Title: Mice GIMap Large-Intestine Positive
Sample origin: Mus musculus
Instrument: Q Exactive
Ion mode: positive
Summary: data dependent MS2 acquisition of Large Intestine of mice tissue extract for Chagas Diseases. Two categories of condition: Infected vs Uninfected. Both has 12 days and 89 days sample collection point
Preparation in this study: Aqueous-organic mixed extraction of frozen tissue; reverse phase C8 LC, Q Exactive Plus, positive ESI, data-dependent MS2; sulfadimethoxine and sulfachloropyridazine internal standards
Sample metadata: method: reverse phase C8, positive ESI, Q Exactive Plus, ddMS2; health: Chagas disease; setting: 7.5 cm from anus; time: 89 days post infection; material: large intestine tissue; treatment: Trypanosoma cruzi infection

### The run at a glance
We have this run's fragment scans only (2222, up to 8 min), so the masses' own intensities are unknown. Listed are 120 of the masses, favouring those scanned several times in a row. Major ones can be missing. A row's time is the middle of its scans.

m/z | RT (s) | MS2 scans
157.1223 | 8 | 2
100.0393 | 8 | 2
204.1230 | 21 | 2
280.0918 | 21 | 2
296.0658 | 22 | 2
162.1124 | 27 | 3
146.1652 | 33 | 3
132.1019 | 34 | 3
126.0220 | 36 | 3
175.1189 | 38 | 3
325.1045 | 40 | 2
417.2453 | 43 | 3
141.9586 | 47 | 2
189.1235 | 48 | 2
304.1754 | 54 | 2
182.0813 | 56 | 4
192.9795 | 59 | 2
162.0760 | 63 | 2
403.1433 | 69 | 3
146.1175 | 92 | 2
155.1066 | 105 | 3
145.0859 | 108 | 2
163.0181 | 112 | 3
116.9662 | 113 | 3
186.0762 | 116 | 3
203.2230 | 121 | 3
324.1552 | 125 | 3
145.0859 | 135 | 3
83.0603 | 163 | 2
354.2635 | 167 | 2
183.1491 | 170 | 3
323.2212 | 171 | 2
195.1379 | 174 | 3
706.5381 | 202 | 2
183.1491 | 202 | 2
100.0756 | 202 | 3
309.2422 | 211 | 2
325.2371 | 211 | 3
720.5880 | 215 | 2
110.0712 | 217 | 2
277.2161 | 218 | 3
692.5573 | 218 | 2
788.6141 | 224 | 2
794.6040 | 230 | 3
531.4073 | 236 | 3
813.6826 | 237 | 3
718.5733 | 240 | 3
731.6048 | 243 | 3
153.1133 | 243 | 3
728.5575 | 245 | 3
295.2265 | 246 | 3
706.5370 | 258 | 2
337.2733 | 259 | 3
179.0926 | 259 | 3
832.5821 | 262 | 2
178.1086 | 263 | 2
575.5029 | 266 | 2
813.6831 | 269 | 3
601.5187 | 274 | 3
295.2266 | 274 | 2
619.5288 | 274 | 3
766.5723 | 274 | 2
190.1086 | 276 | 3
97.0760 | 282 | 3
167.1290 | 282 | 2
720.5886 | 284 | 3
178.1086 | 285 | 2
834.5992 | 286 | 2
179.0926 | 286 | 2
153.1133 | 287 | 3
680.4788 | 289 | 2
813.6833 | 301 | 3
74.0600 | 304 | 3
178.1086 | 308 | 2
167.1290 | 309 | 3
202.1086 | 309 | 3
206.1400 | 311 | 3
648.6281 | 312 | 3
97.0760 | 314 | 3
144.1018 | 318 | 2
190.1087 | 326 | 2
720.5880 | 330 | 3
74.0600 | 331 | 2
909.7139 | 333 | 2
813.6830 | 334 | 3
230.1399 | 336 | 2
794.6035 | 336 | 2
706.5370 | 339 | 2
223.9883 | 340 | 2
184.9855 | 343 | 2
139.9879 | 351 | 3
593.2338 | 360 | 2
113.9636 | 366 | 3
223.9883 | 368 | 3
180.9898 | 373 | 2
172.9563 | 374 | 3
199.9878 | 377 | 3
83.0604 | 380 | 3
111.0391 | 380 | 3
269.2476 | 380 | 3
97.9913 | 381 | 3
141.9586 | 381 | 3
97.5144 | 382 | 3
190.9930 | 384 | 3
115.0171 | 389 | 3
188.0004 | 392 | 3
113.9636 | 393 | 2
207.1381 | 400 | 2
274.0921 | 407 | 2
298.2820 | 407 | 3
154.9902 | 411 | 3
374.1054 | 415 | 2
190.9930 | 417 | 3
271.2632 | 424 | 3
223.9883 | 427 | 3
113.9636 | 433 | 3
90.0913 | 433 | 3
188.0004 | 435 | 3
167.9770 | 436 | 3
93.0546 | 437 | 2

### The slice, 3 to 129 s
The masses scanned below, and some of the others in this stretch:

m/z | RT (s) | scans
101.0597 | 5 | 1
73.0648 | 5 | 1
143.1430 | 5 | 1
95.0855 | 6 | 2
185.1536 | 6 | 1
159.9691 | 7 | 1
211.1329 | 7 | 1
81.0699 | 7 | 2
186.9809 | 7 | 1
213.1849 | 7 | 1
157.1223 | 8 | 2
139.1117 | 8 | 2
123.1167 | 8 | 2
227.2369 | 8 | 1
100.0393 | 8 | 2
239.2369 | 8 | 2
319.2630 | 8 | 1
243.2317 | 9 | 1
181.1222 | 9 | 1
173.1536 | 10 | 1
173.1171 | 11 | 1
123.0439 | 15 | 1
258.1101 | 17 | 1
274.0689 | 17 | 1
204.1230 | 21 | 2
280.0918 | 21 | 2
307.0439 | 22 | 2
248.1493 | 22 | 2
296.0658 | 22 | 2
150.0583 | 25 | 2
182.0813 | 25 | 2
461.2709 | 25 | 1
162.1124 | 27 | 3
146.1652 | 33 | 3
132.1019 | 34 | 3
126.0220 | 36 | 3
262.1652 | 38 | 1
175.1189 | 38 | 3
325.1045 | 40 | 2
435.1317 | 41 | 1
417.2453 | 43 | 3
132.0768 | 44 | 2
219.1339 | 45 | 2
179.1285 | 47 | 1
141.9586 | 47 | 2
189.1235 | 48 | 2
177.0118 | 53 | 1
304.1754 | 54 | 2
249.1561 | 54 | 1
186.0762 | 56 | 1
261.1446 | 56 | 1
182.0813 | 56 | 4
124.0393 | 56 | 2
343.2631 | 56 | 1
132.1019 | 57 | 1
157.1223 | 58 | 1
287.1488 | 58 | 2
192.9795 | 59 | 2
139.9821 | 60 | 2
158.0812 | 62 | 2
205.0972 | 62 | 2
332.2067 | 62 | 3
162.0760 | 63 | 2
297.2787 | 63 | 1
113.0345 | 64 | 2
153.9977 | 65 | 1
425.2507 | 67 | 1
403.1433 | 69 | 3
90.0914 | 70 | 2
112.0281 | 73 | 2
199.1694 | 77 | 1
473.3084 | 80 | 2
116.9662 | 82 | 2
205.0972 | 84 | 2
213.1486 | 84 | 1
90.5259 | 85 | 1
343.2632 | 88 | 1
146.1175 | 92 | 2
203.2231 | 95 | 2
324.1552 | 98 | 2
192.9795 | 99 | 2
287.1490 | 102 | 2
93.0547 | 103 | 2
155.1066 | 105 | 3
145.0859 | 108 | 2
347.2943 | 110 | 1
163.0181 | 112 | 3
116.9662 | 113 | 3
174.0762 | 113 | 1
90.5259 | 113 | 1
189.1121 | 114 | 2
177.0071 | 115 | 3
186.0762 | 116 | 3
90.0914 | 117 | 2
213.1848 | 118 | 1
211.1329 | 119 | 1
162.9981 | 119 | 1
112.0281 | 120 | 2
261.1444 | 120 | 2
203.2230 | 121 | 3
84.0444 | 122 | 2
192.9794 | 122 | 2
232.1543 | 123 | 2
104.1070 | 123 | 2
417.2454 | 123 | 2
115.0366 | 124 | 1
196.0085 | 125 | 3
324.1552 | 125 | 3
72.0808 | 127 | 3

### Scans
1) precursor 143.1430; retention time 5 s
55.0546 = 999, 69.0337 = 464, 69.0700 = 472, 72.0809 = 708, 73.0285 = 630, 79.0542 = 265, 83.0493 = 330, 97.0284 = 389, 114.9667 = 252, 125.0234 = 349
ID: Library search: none. No confident formula. Small ions: 72.0809 C4H10N+, 69.0700 C5H9+, 55.0546 C4H7+.

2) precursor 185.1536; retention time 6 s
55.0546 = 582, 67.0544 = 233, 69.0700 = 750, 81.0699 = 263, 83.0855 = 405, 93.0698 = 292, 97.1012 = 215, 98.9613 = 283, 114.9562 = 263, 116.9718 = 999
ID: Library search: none. No confident formula. Small ions: 97.1012 C7H13+, 83.0855 C6H11+, 81.0699 C6H9+, 69.0700 C5H9+, 67.0544 C5H7+, 55.0546 C4H7+.

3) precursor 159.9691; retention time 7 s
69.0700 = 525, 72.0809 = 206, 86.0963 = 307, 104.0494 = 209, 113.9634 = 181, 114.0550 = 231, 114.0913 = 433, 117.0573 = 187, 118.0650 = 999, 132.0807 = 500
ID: Likely iron adduct ion: FeC3H6NO3+. A better scan would help confirm this.

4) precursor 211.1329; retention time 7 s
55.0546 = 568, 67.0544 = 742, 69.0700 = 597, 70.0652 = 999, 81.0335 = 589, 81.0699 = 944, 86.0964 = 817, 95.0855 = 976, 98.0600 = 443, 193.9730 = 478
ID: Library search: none. No confident formula. Small ions: 95.0855 C7H11+, 86.0964 C5H12N+, 81.0699 C6H9+, 81.0335 C5H5O+, 69.0700 C5H9+, 67.0544 C5H7+, 55.0546 C4H7+. Often a marker: 86.0964 (leucine or isoleucine immonium); isomers are possible.

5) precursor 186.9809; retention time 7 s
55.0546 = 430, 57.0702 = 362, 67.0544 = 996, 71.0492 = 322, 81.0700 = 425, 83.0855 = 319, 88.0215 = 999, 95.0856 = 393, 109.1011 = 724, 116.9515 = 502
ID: Reads as inorganic or metal-containing ion. A better scan would help confirm this.

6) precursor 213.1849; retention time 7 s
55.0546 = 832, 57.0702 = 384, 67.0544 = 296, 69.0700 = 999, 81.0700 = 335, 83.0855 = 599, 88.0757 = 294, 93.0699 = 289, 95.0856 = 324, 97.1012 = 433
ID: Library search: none. No confident formula. Small ions: 97.1012 C7H13+, 95.0856 C7H11+, 83.0855 C6H11+, 81.0700 C6H9+, 69.0700 C5H9+, 67.0544 C5H7+, 57.0702 C4H9+, 55.0546 C4H7+.

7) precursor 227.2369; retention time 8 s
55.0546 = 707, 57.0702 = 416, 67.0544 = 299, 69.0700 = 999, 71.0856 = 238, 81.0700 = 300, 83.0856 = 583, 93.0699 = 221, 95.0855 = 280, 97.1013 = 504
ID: Formula only (level 4): C15H30O, [M+H]+.
Peak assignments:
  55.0546 C4H7+ loss of C11H24O
  57.0702 C4H9+ loss of C11H22O
  67.0544 C5H7+
  69.0700 C5H9+ loss of C10H22O
  71.0856 C5H11+ loss of C10H20O
  81.0700 C6H9+
  83.0856 C6H11+ loss of C9H20O
  95.0855 C7H11+
  97.1013 C7H13+ loss of C8H18O

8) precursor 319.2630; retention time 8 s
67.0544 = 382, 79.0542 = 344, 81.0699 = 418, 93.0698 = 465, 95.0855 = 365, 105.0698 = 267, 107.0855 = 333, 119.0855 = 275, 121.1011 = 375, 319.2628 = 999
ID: Tentatively the lipid FA 20:3;O methyl ester (C21H36O3, [M+H-H2O]+).
Peak assignments:
  67.0544 C5H7+
  79.0542 C6H7+
  81.0699 C6H9+
  93.0698 C7H9+
  95.0855 C7H11+
  105.0698 C8H9+
  107.0855 C8H11+
  119.0855 C9H11+
  121.1011 C9H13+ loss of C12H22O2
  319.2628 C21H35O2+ precursor

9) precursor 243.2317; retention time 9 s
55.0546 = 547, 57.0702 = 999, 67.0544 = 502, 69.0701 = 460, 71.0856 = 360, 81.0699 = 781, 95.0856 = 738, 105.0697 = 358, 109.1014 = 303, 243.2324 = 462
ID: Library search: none. No confident formula. Small ions: 71.0856 C5H11+, 69.0701 C5H9+, 57.0702 C4H9+, 55.0546 C4H7+.

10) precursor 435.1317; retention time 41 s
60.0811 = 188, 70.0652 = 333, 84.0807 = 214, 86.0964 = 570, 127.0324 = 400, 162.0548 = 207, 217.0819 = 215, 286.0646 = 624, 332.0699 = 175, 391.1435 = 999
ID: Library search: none. No confident formula. Small ions: 86.0964 C5H12N+, 84.0807 C5H10N+, 70.0652 C4H8N+, 60.0811 C3H10N+. Often a marker: 86.0964 (leucine or isoleucine immonium), 84.0807 (lysine or pipecolate immonium), 70.0652 (proline immonium); isomers are possible.

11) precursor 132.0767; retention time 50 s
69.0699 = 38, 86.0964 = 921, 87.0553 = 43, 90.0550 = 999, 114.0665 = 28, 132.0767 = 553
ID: [M+H]+ of C4H9N3O2, probably Creatine, CN(CC(=O)O)C(=N)N. Likely class: Carboxylic acids and derivatives.
Peak assignments:
  87.0553 C3H7N2O+ loss of CH3NO
  90.0550 C3H8NO2+ loss of CH2N2
  132.0767 C4H10N3O2+ precursor
Candidates for C4H9N3O2 [M+H]+, with the chance of each:
  Creatine, CN(CC(=O)O)C(=N)N: 0.87
  not listed: 0.13

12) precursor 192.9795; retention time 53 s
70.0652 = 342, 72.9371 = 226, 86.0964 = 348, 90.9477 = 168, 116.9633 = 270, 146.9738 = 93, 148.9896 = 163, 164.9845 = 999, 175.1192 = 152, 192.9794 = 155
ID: Likely iron adduct ion: FeC4H9O5+.

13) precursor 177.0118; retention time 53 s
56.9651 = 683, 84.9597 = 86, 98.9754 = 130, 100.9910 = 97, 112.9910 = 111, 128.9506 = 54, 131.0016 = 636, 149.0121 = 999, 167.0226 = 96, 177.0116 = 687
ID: The ion is C8H5N2OS+. Possibly formed in the source. Much of the strong signal is not assigned to this ion.

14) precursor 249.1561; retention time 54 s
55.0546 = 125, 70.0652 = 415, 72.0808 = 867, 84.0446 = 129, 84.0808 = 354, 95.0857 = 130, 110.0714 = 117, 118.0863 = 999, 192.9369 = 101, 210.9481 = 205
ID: Ion formula probably C12H22N2NaO2+. A better scan would help confirm this.
Peak assignments:
  55.0546 C4H7+ loss of C8H15N2NaO2
  70.0652 C4H8N+ loss of C8H14NNaO2
  72.0808 C4H10N+ loss of C8H12NNaO2
  84.0446 C4H6NO+ loss of C8H16NNaO
  84.0808 C5H10N+ loss of C7H12NNaO2
  95.0857 C7H11+ loss of C5H11N2NaO2
  118.0863 C5H12NO2+ loss of C7H10NNa

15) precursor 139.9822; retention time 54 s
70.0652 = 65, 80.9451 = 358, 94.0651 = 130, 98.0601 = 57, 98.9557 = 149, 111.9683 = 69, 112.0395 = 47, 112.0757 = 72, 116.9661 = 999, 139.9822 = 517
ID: Reads as inorganic or metal-containing ion.

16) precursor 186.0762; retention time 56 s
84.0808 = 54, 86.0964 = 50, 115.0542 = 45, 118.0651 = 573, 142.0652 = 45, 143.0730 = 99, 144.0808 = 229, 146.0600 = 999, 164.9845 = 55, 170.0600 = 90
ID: The ion is C8H12NO4+. A better scan would help confirm this. Much of the strong signal is not assigned to this ion.

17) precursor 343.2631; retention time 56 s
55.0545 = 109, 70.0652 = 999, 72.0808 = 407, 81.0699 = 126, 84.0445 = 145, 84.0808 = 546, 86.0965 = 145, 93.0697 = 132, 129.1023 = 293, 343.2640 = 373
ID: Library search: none. No confident formula. Small ions: 129.1023 C6H13N2O+, 93.0697 C7H9+, 86.0965 C5H12N+, 84.0808 C5H10N+, 84.0445 C4H6NO+, 81.0699 C6H9+, 72.0808 C4H10N+, 70.0652 C4H8N+, 55.0545 C4H7+. Often a marker: 84.0808 (lysine or pipecolate immonium), 70.0652 (proline immonium); isomers are possible.

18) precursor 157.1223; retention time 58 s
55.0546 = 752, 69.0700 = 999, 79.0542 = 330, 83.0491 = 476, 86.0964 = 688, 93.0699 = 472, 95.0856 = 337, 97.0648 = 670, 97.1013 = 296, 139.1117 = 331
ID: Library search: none. No confident formula. Precursor loses H2O to 139.1117, C2H4O2 to 97.1013. Small ions: 139.1117 C9H15O+, 97.1013 C7H13+, 97.0648 C6H9O+, 95.0856 C7H11+, 86.0964 C5H12N+, 83.0491 C5H7O+, 69.0700 C5H9+, 55.0546 C4H7+. Often a marker: 86.0964 (leucine or isoleucine immonium); isomers are possible.

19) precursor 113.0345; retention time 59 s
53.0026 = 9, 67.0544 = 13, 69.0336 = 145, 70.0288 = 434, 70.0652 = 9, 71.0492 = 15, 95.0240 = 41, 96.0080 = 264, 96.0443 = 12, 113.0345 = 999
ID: [M+H]+ of C4H4N2O2; a weak lead is Uracil, O=c1cc[nH]c(=O)[nH]1 or something close to it. Likely class: Diazines.
Peak assignments:
  70.0288 C3H4NO+ loss of HNCO
  95.0240 C4H3N2O+ loss of H2O
  96.0080 C4H2NO2+ loss of NH3
  113.0345 C4H5N2O2+ precursor
Candidates for C4H4N2O2 [M+H]+, with the chance of each:
  Uracil, O=c1cc[nH]c(=O)[nH]1: 0.44
  not listed: 0.56

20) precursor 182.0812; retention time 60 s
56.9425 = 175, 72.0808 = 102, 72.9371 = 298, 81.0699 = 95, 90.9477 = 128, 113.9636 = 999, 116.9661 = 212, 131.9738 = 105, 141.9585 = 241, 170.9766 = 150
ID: Ion formula probably C9H12NO3+. A better scan would help confirm this. Much of the strong signal is not assigned to this ion.

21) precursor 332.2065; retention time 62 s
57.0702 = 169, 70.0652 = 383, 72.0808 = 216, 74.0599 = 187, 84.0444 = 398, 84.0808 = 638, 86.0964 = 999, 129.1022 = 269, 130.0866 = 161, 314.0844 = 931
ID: C16H30NO6+; most likely C16H29NO6 as [M+H]+. No structure assigned.
Peak assignments:
  57.0702 C4H9+
  70.0652 C4H8N+
  72.0808 C4H10N+
  74.0599 C3H8NO+
  84.0444 C4H6NO+
  84.0808 C5H10N+
  86.0964 C5H12N+
  130.0866 C6H12NO2+
Candidates for C16H29NO6 [M+H]+, with the chance of each:
  3-hydroxyundecanoyl glutamic acid, CCCCCCCCC(O)CC(=O)NC(CCC(=O)O)C(=O)O (in silico): 0.16
  not listed: 0.84

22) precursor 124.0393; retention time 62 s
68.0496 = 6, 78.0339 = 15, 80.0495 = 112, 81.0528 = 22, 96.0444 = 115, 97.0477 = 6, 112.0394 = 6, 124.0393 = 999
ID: Likely nicotinic acid, O=C(O)c1cccnc1 or a close isomer (C6H5NO2, [M+H]+). Likely class: Pyridines and derivatives.
Peak assignments:
  68.0496 C4H6N+ loss of C2O2
  78.0339 C5H4N+ loss of CH2O2
  80.0495 C5H6N+ loss of CO2
  96.0444 C5H6NO+ loss of CO
  124.0393 C6H6NO2+ precursor
Candidates for C6H5NO2 [M+H]+, with the chance of each:
  nicotinic acid, O=C(O)c1cccnc1: 0.38
  Isonicotinic acid, O=C(O)c1ccncc1: 0.07
  1,4-dihydrofuro[3,4-b]pyrrol-6-one, O=C1OCc2cc[nH]c21: 0.03
  not listed: 0.52

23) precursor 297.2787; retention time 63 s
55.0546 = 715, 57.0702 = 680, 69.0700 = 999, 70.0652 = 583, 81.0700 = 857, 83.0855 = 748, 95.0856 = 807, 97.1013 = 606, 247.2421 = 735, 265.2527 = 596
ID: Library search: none. No confident formula. Precursor loses CH4O to 265.2527. Small ions: 97.1013 C7H13+, 95.0856 C7H11+, 83.0855 C6H11+, 81.0700 C6H9+, 70.0652 C4H8N+, 69.0700 C5H9+, 57.0702 C4H9+, 55.0546 C4H7+. Often a marker: 70.0652 (proline immonium); isomers are possible.

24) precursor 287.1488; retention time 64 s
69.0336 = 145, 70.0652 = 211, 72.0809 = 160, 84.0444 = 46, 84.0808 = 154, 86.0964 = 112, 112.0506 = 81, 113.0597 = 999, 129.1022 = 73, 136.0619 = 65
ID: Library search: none. No confident formula. Small ions: 136.0619 C5H6N5+, 129.1022 C6H13N2O+, 113.0597 C6H9O2+, 112.0506 C4H6N3O+, 86.0964 C5H12N+, 84.0808 C5H10N+, 72.0809 C4H10N+, 70.0652 C4H8N+, 69.0336 C4H5O+. Often a marker: 84.0808 (lysine or pipecolate immonium), 70.0652 (proline immonium); isomers are possible.

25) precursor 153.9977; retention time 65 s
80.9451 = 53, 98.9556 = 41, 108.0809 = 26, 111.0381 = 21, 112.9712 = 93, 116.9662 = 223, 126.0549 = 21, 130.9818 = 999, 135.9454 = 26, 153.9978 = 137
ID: Reads as inorganic or metal-containing ion.

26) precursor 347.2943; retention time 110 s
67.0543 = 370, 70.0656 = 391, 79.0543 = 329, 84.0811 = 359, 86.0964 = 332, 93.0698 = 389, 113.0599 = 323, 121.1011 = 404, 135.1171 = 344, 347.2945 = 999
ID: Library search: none. No confident formula. Small ions: 135.1171 C10H15+, 121.1011 C9H13+, 113.0599 C6H9O2+, 93.0698 C7H9+, 86.0964 C5H12N+, 84.0811 C5H10N+, 79.0543 C6H7+, 70.0656 C4H8N+, 67.0543 C5H7+. Often a marker: 86.0964 (leucine or isoleucine immonium), 84.0811 (lysine or pipecolate immonium), 70.0656 (proline immonium); isomers are possible.

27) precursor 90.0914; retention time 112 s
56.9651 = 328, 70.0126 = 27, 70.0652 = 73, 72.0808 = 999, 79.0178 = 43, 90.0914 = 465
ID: [M+H]+ of C4H11NO; a weak lead is Dimethylethanolamine, CN(C)CCO or something close to it. Likely class: Organonitrogen compounds.
Peak assignments:
  72.0808 C4H10N+ loss of H2O
  90.0914 C4H12NO+ precursor
Candidates for C4H11NO [M+H]+, with the chance of each:
  Dimethylethanolamine, CN(C)CCO: 0.49
  not listed: 0.51

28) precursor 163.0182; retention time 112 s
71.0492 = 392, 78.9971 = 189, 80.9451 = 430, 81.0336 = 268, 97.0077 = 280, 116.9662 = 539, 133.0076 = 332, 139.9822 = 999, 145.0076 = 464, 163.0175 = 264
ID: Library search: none. No confident formula. Precursor loses H2O to 145.0076, CH2O to 133.0076. Small ions: 71.0492 C4H7O+.

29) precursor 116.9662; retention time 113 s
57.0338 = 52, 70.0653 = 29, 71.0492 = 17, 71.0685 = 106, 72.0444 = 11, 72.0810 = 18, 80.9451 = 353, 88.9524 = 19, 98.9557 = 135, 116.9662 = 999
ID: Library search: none. No confident formula. Precursor loses H2O to 98.9557, 2 H2O to 80.9451.

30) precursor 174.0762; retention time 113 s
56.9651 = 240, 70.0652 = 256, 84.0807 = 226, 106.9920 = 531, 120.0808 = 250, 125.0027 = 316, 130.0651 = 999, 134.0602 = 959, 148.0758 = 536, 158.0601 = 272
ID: Ion formula probably C7H12NO4+. A better scan would help confirm this. Much of the strong signal is not assigned to this ion.

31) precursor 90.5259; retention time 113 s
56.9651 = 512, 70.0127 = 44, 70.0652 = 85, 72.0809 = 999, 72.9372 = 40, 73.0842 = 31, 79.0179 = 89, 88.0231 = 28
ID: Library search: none. No confident formula.

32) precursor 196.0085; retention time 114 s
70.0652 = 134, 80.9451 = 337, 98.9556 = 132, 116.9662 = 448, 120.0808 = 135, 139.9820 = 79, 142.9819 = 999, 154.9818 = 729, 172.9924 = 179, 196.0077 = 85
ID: Reads as inorganic or metal-containing ion.

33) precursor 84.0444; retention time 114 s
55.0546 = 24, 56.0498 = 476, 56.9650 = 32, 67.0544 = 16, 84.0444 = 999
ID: C4H6NO+; most likely C4H5NO as [M+H]+. No structure assigned. A better scan would help confirm this.
Peak assignments:
  56.0498 C3H6N+ loss of CO
  84.0444 C4H6NO+ precursor

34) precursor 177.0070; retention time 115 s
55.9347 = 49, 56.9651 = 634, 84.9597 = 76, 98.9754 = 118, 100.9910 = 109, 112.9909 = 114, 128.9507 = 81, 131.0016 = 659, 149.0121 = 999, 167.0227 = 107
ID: Likely calcium adduct ion: CaC4H9O5+.

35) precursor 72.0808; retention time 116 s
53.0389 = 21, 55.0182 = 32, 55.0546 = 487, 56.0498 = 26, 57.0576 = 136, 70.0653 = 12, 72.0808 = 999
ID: The ion is C4H10N+.
Peak assignments:
  55.0546 C4H7+ loss of NH3
  56.0498 C3H6N+ loss of CH4
  72.0808 C4H10N+ precursor

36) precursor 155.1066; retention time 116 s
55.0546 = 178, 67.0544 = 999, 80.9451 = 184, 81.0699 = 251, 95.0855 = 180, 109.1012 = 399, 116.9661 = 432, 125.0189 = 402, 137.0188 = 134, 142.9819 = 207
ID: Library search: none. No confident formula. Precursor loses CH2O2 to 109.1012, C2H4O2 to 95.0855. Small ions: 109.1012 C8H13+, 95.0855 C7H11+, 81.0699 C6H9+, 67.0544 C5H7+, 55.0546 C4H7+.

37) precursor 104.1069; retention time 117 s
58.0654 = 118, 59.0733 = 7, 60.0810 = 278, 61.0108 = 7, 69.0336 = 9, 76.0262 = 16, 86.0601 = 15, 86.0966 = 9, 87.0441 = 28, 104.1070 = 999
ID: [M]+ of C5H14NO, probably Choline, C[N+](C)(C)CCO. Likely class: Organonitrogen compounds.
Peak assignments:
  58.0654 C3H8N+ dimethyliminium
  60.0810 C3H10N+ protonated trimethylamine
  104.1070 C5H14NO+ precursor
Candidates for C5H14NO [M]+, with the chance of each:
  Choline, C[N+](C)(C)CCO: 0.77
  not listed: 0.23

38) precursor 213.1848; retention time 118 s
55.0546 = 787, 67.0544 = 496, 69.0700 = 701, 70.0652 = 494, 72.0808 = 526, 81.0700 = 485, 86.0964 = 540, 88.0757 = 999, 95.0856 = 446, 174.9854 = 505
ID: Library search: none. No confident formula. Small ions: 95.0856 C7H11+, 81.0700 C6H9+, 69.0700 C5H9+, 67.0544 C5H7+, 55.0546 C4H7+.

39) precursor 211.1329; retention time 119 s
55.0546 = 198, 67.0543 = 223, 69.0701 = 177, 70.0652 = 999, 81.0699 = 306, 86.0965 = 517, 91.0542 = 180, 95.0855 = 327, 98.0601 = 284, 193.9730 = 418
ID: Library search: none. No confident formula. Small ions: 95.0855 C7H11+, 91.0542 C7H7+, 86.0965 C5H12N+, 81.0699 C6H9+, 69.0701 C5H9+, 67.0543 C5H7+, 55.0546 C4H7+. Often a marker: 91.0542 (benzyl or tropylium), 86.0965 (leucine or isoleucine immonium); isomers are possible.

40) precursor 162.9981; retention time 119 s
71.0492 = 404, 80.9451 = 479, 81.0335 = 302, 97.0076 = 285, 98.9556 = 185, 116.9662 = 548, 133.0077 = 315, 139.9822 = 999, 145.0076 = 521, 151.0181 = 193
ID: Reads as inorganic or metal-containing ion. A better scan would help confirm this.

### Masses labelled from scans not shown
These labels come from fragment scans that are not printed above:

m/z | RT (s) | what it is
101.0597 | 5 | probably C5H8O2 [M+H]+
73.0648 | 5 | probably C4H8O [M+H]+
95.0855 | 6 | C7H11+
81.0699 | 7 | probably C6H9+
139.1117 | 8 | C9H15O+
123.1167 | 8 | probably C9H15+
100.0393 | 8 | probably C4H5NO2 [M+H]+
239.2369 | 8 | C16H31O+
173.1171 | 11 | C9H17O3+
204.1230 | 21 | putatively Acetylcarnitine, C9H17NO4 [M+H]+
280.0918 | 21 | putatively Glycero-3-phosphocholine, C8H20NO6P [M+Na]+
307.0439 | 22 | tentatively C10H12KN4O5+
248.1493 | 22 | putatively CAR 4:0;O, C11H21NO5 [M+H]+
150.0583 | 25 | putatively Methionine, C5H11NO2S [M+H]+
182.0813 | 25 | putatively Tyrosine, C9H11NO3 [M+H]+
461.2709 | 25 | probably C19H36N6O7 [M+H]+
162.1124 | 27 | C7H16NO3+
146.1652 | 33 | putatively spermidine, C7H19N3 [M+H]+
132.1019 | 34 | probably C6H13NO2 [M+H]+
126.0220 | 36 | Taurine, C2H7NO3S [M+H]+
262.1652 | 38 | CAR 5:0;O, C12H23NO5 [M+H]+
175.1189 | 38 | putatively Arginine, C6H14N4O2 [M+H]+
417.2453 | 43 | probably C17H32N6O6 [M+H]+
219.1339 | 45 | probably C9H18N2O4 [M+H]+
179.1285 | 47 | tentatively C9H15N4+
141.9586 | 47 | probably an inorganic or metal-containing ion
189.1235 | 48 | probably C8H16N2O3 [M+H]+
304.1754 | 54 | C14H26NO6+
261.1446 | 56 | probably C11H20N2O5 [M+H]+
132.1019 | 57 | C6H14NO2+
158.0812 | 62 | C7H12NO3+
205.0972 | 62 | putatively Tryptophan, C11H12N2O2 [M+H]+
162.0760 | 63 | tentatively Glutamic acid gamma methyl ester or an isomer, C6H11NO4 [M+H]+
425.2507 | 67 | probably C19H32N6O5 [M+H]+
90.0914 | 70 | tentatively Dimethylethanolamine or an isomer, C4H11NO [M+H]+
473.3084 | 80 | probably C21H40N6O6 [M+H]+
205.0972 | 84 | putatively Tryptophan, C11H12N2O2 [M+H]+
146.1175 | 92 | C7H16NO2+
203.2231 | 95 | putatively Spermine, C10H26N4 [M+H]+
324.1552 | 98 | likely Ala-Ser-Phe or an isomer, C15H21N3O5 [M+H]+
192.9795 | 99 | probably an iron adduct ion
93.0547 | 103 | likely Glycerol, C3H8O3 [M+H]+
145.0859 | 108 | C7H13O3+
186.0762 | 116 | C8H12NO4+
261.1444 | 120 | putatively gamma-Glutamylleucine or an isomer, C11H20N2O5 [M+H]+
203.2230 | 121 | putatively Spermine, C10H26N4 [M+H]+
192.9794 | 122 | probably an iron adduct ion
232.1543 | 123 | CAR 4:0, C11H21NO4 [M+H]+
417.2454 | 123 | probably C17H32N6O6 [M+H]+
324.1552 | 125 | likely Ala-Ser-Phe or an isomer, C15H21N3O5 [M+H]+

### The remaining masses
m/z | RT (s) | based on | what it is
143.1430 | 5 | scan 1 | not assigned
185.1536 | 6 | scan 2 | not assigned
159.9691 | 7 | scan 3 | probably an iron adduct ion
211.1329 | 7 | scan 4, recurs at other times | not assigned (perhaps background, or a peak's tail)
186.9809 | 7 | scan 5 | probably an inorganic or metal-containing ion
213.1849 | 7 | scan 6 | not assigned
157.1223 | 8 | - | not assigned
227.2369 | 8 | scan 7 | probably C15H30O [M+H]+
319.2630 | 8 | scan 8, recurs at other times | tentatively FA 20:3;O methyl ester, C21H36O3 [M+H-H2O]+ (perhaps background, or a peak's tail)
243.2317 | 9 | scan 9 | not assigned
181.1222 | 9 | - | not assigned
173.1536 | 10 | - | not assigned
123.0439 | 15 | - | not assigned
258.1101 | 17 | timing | probably [M+H]+ of the molecule that gives 280.0918 (putatively Glycero-3-phosphocholine)
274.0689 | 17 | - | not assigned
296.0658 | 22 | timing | probably [M+K]+ of the molecule that gives 280.0918 (putatively Glycero-3-phosphocholine)
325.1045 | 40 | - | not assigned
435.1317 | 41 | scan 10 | not assigned
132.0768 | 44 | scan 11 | likely Creatine, C4H9N3O2 [M+H]+
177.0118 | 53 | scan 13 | probably C8H5N2OS+ (the spectrum may be mixed)
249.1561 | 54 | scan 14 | tentatively C12H22N2NaO2+
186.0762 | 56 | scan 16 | probably C8H12NO4+ (the spectrum may be mixed)
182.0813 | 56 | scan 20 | tentatively C9H12NO3+ (the spectrum may be mixed)
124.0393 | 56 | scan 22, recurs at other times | likely nicotinic acid or an isomer, C6H5NO2 [M+H]+ (perhaps background, or a peak's tail)
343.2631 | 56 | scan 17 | not assigned
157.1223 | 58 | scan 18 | not assigned
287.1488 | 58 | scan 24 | not assigned
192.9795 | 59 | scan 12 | probably an iron adduct ion
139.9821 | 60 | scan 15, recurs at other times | probably an inorganic or metal-containing ion (perhaps background, or a peak's tail)
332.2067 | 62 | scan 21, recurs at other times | probably C16H29NO6 [M+H]+ (perhaps background, or a peak's tail)
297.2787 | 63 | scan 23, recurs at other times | not assigned (perhaps background, or a peak's tail)
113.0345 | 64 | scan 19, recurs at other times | tentatively Uracil or an isomer, C4H4N2O2 [M+H]+ (perhaps background, or a peak's tail)
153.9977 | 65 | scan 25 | probably an inorganic or metal-containing ion
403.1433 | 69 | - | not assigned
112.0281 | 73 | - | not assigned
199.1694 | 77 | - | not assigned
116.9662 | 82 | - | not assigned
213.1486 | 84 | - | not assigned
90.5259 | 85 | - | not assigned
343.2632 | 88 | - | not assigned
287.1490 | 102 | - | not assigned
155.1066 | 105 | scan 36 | not assigned
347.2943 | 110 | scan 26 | not assigned
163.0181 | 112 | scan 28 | not assigned
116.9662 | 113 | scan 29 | not assigned
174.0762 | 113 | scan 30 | tentatively C7H12NO4+ (the spectrum may be mixed)
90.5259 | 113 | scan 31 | not assigned
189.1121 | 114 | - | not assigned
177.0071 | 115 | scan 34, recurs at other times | probably a calcium adduct ion (perhaps background, or a peak's tail)
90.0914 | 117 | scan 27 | tentatively Dimethylethanolamine or an isomer, C4H11NO [M+H]+
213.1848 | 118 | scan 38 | not assigned
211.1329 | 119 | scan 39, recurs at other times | not assigned (perhaps background, or a peak's tail)
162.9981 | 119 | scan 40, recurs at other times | probably an inorganic or metal-containing ion (perhaps background, or a peak's tail)
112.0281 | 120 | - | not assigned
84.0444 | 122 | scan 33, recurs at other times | probably C4H5NO [M+H]+ (perhaps background, or a peak's tail)
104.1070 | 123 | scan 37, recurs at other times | likely Choline, C5H14NO [M]+ (perhaps background, or a peak's tail)
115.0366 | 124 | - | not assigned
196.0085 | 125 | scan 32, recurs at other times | probably an inorganic or metal-containing ion (perhaps background, or a peak's tail)
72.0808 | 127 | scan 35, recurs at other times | C4H10N+ (perhaps background, or a peak's tail)

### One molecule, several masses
- At 21 s, 3 masses probably come from one molecule, putatively Glycero-3-phosphocholine (C8H20NO6P): 280.0918 [M+Na]+, 258.1101 [M+H]+ and 296.0658 [M+K]+.